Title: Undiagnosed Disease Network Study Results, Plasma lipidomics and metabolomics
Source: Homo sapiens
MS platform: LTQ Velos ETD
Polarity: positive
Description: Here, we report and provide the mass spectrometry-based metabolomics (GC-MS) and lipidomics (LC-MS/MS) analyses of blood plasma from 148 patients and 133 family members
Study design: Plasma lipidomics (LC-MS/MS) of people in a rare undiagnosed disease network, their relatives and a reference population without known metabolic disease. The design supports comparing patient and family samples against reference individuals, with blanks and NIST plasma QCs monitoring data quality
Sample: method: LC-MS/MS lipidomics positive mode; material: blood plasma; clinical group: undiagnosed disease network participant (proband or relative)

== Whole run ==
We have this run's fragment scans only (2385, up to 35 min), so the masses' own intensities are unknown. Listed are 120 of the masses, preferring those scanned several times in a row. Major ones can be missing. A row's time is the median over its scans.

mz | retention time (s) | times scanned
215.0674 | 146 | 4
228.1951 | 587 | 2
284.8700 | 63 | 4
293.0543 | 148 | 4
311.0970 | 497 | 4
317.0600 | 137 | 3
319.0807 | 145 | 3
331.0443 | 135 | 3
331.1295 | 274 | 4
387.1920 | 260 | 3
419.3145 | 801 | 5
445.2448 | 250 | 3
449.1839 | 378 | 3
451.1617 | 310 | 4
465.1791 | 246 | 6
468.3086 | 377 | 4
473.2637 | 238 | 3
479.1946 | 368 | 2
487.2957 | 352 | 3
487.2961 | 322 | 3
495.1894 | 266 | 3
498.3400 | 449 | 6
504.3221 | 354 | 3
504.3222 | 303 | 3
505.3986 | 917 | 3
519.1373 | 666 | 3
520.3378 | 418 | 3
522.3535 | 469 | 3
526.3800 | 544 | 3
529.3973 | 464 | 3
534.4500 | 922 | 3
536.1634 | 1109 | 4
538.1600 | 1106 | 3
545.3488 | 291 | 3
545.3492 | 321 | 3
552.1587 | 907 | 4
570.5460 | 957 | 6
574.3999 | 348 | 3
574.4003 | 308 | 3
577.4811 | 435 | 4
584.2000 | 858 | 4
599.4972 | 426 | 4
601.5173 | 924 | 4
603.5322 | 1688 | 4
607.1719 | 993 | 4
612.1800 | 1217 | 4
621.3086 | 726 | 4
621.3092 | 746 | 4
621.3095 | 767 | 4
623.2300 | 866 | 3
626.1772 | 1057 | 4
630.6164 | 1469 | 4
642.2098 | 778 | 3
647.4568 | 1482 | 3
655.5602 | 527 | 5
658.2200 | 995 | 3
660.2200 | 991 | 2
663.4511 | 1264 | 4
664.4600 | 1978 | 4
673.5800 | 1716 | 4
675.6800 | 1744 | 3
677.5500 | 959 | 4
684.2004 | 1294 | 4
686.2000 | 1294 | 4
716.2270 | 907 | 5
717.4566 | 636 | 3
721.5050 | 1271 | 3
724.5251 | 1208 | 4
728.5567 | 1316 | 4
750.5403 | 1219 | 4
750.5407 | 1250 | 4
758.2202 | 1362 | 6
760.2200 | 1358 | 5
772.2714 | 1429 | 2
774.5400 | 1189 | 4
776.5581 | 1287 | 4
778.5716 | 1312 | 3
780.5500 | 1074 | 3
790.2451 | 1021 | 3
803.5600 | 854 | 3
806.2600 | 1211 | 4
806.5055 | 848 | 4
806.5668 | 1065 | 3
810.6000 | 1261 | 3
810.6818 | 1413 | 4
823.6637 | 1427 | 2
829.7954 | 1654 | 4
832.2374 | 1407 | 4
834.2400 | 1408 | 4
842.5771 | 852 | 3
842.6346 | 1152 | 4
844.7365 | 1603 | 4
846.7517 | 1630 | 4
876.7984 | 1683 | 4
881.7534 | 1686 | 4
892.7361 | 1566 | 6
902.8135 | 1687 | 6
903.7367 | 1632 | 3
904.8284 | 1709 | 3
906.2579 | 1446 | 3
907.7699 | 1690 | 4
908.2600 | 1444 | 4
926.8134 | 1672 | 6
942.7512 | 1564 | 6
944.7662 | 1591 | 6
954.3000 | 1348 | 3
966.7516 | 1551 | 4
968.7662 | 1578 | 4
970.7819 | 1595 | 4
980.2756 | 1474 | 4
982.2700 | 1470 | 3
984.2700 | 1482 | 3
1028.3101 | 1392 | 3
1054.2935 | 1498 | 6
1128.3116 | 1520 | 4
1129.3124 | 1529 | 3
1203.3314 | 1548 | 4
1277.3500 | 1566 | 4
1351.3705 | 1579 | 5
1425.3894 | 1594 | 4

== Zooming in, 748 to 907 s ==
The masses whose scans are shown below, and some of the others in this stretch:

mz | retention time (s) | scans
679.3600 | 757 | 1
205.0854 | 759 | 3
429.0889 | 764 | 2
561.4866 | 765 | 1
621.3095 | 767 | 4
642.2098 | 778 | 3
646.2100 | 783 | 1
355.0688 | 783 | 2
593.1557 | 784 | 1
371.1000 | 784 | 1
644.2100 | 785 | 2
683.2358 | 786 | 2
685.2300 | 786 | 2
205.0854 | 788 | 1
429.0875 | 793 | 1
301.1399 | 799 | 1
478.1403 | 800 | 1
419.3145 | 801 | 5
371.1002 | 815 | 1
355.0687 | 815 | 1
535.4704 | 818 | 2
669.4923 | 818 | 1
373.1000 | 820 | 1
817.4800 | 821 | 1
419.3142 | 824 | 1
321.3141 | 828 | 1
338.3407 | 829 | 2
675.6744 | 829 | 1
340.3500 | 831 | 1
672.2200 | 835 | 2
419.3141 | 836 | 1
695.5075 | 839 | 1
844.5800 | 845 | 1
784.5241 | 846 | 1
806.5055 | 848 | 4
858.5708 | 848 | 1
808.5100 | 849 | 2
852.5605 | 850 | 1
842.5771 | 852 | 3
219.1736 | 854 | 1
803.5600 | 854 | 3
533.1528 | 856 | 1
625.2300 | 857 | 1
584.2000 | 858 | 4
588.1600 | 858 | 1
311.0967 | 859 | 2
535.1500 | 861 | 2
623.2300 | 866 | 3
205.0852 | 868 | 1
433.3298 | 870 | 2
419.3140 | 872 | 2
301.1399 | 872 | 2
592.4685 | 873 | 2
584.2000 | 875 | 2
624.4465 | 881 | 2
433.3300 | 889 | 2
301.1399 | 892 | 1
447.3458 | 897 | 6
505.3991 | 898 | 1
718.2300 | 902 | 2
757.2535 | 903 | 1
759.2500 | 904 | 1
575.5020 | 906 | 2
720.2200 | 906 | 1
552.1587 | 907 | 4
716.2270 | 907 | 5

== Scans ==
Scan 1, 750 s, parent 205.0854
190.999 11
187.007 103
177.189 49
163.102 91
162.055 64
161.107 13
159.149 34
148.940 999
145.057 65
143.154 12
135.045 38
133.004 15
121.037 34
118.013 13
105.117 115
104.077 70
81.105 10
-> Ion formula probably C12H13O3+. A better scan would help confirm this. Some main peaks are unassigned, so the spectrum may be mixed.

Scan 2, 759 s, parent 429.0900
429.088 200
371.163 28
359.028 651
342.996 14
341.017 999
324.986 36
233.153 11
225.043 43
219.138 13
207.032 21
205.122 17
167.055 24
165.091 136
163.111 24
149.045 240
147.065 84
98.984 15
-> Reads as siloxane background ion.

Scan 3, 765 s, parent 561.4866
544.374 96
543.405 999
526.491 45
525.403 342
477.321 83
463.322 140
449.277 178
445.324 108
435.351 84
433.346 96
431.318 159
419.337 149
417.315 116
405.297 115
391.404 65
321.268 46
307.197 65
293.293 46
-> Ion formula probably C36H65O4+. A better scan would help confirm this. Some main peaks are unassigned, so the spectrum may be mixed.

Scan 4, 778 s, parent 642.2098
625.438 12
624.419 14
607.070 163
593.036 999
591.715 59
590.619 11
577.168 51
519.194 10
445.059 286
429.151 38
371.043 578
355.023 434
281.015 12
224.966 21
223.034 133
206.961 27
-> Reads as siloxane background ion. A better scan would help confirm this.

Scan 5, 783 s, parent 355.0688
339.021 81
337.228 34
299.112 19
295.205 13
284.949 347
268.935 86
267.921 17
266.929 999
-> Reads as siloxane background ion. A better scan would help confirm this.

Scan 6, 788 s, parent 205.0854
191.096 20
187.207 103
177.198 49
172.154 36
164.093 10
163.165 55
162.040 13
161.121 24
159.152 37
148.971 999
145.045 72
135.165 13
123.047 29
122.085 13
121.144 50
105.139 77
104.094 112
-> Ion formula probably C12H13O3+. A better scan would help confirm this. Some main peaks are unassigned, so the spectrum may be mixed.

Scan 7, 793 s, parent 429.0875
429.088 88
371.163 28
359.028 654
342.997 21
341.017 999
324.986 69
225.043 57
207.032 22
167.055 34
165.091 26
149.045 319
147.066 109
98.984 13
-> Reads as siloxane background ion.

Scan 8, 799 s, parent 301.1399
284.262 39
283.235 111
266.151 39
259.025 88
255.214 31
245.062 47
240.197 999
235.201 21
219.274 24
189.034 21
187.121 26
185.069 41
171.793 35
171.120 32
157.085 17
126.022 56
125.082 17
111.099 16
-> Ion formula C16H22NaO4+; adduct and structure open. Another ion of the same compound would help confirm this.

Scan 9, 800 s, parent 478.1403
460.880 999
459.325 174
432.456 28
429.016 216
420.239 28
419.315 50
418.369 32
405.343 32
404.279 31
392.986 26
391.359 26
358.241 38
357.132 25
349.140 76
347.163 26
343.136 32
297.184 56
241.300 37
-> Reads as siloxane background ion. A better scan would help confirm this.

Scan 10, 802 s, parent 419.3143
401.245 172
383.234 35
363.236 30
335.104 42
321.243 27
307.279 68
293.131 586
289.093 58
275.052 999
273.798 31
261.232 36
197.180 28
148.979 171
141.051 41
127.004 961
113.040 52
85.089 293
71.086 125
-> Ion formula C26H43O4+; adduct and structure open. A better scan would help confirm this. Some main peaks are unassigned, so the spectrum may be mixed.

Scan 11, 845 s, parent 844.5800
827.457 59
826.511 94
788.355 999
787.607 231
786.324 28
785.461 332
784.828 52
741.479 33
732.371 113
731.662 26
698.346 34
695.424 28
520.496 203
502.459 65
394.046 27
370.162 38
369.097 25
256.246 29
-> Ion formula probably C49H83NO8P+. A better scan would help confirm this. Some main peaks are unassigned, so the spectrum may be mixed.

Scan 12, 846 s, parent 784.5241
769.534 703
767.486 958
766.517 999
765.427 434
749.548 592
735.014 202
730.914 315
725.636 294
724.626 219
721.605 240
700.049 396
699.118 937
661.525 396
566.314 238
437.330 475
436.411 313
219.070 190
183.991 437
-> Ion formula probably C48H70N3O6+. Another ion of the same compound would help confirm this.

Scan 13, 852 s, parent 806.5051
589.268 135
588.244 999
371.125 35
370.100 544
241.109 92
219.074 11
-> Ion formula probably C48H69N3NaO6+. A better scan would help confirm this. Some main peaks are unassigned, so the spectrum may be mixed.

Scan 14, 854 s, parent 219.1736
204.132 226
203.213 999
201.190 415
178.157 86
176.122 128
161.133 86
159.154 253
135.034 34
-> Ion formula probably C15H23O+. A better scan would help confirm this. Some main peaks are unassigned, so the spectrum may be mixed.

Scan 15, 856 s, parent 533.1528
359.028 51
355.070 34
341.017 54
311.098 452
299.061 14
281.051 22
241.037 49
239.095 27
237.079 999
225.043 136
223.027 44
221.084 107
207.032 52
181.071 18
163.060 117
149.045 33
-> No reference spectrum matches. Candidate ion formulas, none certain: C20H29N4O11S+ 0.31.

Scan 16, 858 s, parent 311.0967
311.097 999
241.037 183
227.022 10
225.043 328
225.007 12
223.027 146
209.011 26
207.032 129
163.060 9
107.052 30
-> Reads as siloxane background ion.

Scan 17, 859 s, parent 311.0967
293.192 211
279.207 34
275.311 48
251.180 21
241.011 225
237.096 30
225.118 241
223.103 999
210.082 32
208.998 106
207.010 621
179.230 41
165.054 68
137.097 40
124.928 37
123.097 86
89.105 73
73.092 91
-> Reads as siloxane background ion. A better scan would help confirm this.

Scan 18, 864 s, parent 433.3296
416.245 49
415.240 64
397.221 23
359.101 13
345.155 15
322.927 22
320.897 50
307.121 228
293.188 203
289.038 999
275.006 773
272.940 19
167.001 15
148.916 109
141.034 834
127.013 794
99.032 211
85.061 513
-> Ion formula probably C27H45O4+. A better scan would help confirm this. Some main peaks are unassigned, so the spectrum may be mixed.

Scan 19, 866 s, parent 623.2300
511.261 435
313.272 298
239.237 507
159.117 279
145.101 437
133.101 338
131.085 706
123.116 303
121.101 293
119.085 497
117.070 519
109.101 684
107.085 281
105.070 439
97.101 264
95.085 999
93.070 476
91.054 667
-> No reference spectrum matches. Candidate ion formulas, none certain: C34H41O7P2+ 0.54; C30H39O14+ 0.24; C28H40NaO14+ 0.09. The first would be C34H40O7P2 as [M+H]+. Assuming C34H41O7P2+: fragment formulas: 239.237 C16H31O+, 159.117 C12H15+, 145.101 C11H13+, 133.101 C10H13+, 131.085 C10H11+, 123.116 C9H15+, 121.101 C9H13+, 119.085 C9H11+, 117.070 C9H9+, 109.101 C8H13+, 107.085 C8H11+, 105.070 C8H9+, 97.101 C7H13+, 95.085 C7H11+, 93.070 C7H9+, 91.054 C7H7+.

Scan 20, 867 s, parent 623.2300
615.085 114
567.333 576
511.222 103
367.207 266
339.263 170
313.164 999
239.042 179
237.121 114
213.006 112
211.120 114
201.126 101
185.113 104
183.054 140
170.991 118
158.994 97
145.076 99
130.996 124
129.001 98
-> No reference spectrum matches. Formula: undetermined. Small ions: 145.076 C9H9N2+.

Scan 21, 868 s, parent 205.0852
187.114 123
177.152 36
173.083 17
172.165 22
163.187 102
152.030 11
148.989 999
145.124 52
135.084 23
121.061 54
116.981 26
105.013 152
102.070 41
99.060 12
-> Ion formula probably C12H13O3+. A better scan would help confirm this. Some main peaks are unassigned, so the spectrum may be mixed.

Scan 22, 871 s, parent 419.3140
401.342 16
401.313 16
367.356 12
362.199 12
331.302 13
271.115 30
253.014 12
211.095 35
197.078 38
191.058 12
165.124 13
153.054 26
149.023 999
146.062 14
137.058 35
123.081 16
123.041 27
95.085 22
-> Likely formula C26H42O4 ([M+H]+, ion C26H43O4+). Likely class: Benzene and substituted derivatives.
Candidates for C26H42O4 [M+H]+, with the chance of each: Diisononyl phthalate, CC(C)CCCCCCOC(=O)c1ccccc1C(=O)OCCCCCCC(C)C, p=9%; Octyl decyl phthalate, CCCCCCCCCCOC(=O)c1ccccc1C(=O)OCCCCCCCC, p=7%; 1-O-dodecyl 2-O-(4-methylpentyl) benzene-1,2-dicarboxylate, CCCCCCCCCCCCOC(=O)c1ccccc1C(=O)OCCCC(C)C, p=5%; Dinonyl phthalate, CCCCCCCCCOC(=O)c1ccccc1C(=O)OCCCCCCCCC, p=4%; Di(2-nonyl) phthalate, CCCCCCCC(C)OC(=O)c1ccccc1C(=O)OC(C)CCCCCCC, p=4%; something else, p=71%
Fragment ions: m/z 149.023 C8H5O3+

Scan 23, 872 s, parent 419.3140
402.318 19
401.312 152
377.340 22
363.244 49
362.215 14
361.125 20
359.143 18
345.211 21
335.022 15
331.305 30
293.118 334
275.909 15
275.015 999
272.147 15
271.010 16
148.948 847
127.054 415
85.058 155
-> Ion formula C26H43O4+; adduct and structure open. A better scan would help confirm this. Some main peaks are unassigned, so the spectrum may be mixed.

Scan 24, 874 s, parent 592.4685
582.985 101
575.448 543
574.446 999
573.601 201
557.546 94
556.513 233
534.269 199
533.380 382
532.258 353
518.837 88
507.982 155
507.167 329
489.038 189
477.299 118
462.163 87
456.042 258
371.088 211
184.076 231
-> Ion formula C32H67NO6P+; adduct and structure open. A better scan would help confirm this.

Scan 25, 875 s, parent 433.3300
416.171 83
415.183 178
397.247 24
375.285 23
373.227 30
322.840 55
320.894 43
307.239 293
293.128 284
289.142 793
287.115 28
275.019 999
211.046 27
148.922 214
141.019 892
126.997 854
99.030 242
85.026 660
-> Ion formula probably C27H45O4+. A better scan would help confirm this. Some main peaks are unassigned, so the spectrum may be mixed.

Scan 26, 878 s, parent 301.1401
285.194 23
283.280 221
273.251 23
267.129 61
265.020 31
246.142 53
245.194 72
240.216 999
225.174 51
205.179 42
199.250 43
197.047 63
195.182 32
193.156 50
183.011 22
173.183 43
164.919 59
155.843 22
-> Ion formula probably C16H22NaO4+. A better scan would help confirm this.

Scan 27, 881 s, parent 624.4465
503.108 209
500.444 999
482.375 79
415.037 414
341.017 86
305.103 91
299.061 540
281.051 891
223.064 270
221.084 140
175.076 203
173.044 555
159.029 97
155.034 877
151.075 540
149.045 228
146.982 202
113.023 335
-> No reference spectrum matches. Formula: undetermined. Small ions: 159.029 C6H7O5+, 155.034 C7H7O4+, 151.075 C9H11O2+, 113.023 C5H5O3+.

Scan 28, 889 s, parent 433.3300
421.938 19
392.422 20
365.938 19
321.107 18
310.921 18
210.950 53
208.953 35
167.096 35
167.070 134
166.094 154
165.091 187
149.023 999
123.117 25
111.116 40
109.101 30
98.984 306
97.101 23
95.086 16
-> Ion formula probably C27H45O4+.
Candidates for C27H44O4 [M+H]+, with the chance of each: 2-O-decyl 1-O-nonyl benzene-1,2-dicarboxylate, CCCCCCCCCCOC(=O)c1ccccc1C(=O)OCCCCCCCCC, p=16%; something else, p=84%
Fragment ions: m/z 167.070 C9H11O3+; m/z 165.091 C10H13O2+; m/z 149.023 C8H5O3+

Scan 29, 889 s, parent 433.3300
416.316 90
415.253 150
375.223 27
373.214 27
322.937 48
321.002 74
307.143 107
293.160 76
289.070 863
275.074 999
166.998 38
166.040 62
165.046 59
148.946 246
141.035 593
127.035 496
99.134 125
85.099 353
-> Ion formula probably C27H45O4+. A better scan would help confirm this. Some main peaks are unassigned, so the spectrum may be mixed.

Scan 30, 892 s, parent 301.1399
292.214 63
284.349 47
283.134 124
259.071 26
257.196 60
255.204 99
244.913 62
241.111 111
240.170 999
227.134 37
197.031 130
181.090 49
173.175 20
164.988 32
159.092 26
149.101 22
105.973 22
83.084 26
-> Ion formula probably C16H22NaO4+. A better scan would help confirm this.

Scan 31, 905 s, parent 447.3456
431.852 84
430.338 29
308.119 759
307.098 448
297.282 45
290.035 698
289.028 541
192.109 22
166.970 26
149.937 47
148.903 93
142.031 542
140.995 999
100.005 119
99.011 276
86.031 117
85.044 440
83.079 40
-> Ion formula probably C28H47O4+. A better scan would help confirm this. Some main peaks are unassigned, so the spectrum may be mixed.

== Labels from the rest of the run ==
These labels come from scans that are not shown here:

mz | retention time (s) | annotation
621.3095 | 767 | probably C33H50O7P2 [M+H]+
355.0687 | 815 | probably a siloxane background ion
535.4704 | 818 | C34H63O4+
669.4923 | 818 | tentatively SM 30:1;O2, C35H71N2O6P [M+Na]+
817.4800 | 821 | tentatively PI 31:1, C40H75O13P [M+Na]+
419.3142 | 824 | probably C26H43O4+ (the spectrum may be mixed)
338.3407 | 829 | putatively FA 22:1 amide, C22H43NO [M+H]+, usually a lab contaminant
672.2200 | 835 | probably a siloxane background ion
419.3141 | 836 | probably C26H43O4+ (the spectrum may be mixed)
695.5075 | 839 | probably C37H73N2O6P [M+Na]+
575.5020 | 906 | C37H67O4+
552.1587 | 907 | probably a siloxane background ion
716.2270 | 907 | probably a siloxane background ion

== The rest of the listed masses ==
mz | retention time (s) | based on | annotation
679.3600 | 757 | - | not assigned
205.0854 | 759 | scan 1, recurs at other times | tentatively C12H13O3+ (the spectrum may be mixed) (perhaps background, or a peak's tail)
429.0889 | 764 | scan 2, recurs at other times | probably a siloxane background ion (perhaps background, or a peak's tail)
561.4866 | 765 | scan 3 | tentatively C36H65O4+ (the spectrum may be mixed)
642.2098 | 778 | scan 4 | probably a siloxane background ion
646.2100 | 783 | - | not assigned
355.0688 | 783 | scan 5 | probably a siloxane background ion
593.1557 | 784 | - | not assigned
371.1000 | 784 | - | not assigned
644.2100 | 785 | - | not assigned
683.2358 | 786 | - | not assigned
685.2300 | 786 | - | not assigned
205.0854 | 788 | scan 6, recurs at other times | tentatively C12H13O3+ (the spectrum may be mixed) (perhaps background, or a peak's tail)
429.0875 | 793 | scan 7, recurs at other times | probably a siloxane background ion (perhaps background, or a peak's tail)
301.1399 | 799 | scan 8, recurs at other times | probably C16H22NaO4+ (perhaps background, or a peak's tail)
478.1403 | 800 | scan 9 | probably a siloxane background ion
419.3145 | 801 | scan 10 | probably C26H43O4+ (the spectrum may be mixed)
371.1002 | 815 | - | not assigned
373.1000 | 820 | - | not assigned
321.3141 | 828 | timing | probably [M+H-NH3]+ of the molecule that gives 338.3407 (putatively FA 22:1 amide), usually a lab contaminant
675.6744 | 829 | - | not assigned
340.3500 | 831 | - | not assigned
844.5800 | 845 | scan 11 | tentatively C49H83NO8P+ (the spectrum may be mixed)
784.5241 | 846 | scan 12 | tentatively C48H70N3O6+
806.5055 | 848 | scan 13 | tentatively C48H69N3NaO6+ (the spectrum may be mixed)
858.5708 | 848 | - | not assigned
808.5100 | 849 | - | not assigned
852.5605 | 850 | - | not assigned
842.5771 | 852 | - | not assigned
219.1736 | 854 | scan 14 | tentatively C15H23O+ (the spectrum may be mixed)
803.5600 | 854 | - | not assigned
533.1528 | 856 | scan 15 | not assigned
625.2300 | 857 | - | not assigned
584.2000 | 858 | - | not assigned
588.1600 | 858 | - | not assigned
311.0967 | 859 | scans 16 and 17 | probably a siloxane background ion
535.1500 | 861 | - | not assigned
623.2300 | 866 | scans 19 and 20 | not assigned
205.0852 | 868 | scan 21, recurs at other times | tentatively C12H13O3+ (the spectrum may be mixed) (perhaps background, or a peak's tail)
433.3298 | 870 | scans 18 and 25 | tentatively C27H45O4+ (the spectrum may be mixed)
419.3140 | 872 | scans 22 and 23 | probably C26H42O4 [M+H]+
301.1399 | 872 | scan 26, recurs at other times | tentatively C16H22NaO4+ (perhaps background, or a peak's tail)
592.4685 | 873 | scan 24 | probably C32H67NO6P+
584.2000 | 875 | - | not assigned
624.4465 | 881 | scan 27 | not assigned
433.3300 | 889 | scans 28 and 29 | tentatively C27H45O4+
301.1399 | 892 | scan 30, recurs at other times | tentatively C16H22NaO4+ (perhaps background, or a peak's tail)
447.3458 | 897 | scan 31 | tentatively C28H47O4+ (the spectrum may be mixed)
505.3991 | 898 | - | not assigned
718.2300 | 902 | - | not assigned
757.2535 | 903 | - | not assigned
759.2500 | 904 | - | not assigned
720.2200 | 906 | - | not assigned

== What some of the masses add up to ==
- At 829 s, 2 masses probably come from one molecule, putatively FA 22:1 amide (C22H43NO), usually a lab contaminant: 338.3407 [M+H]+ and 321.3141 [M+H-NH3]+.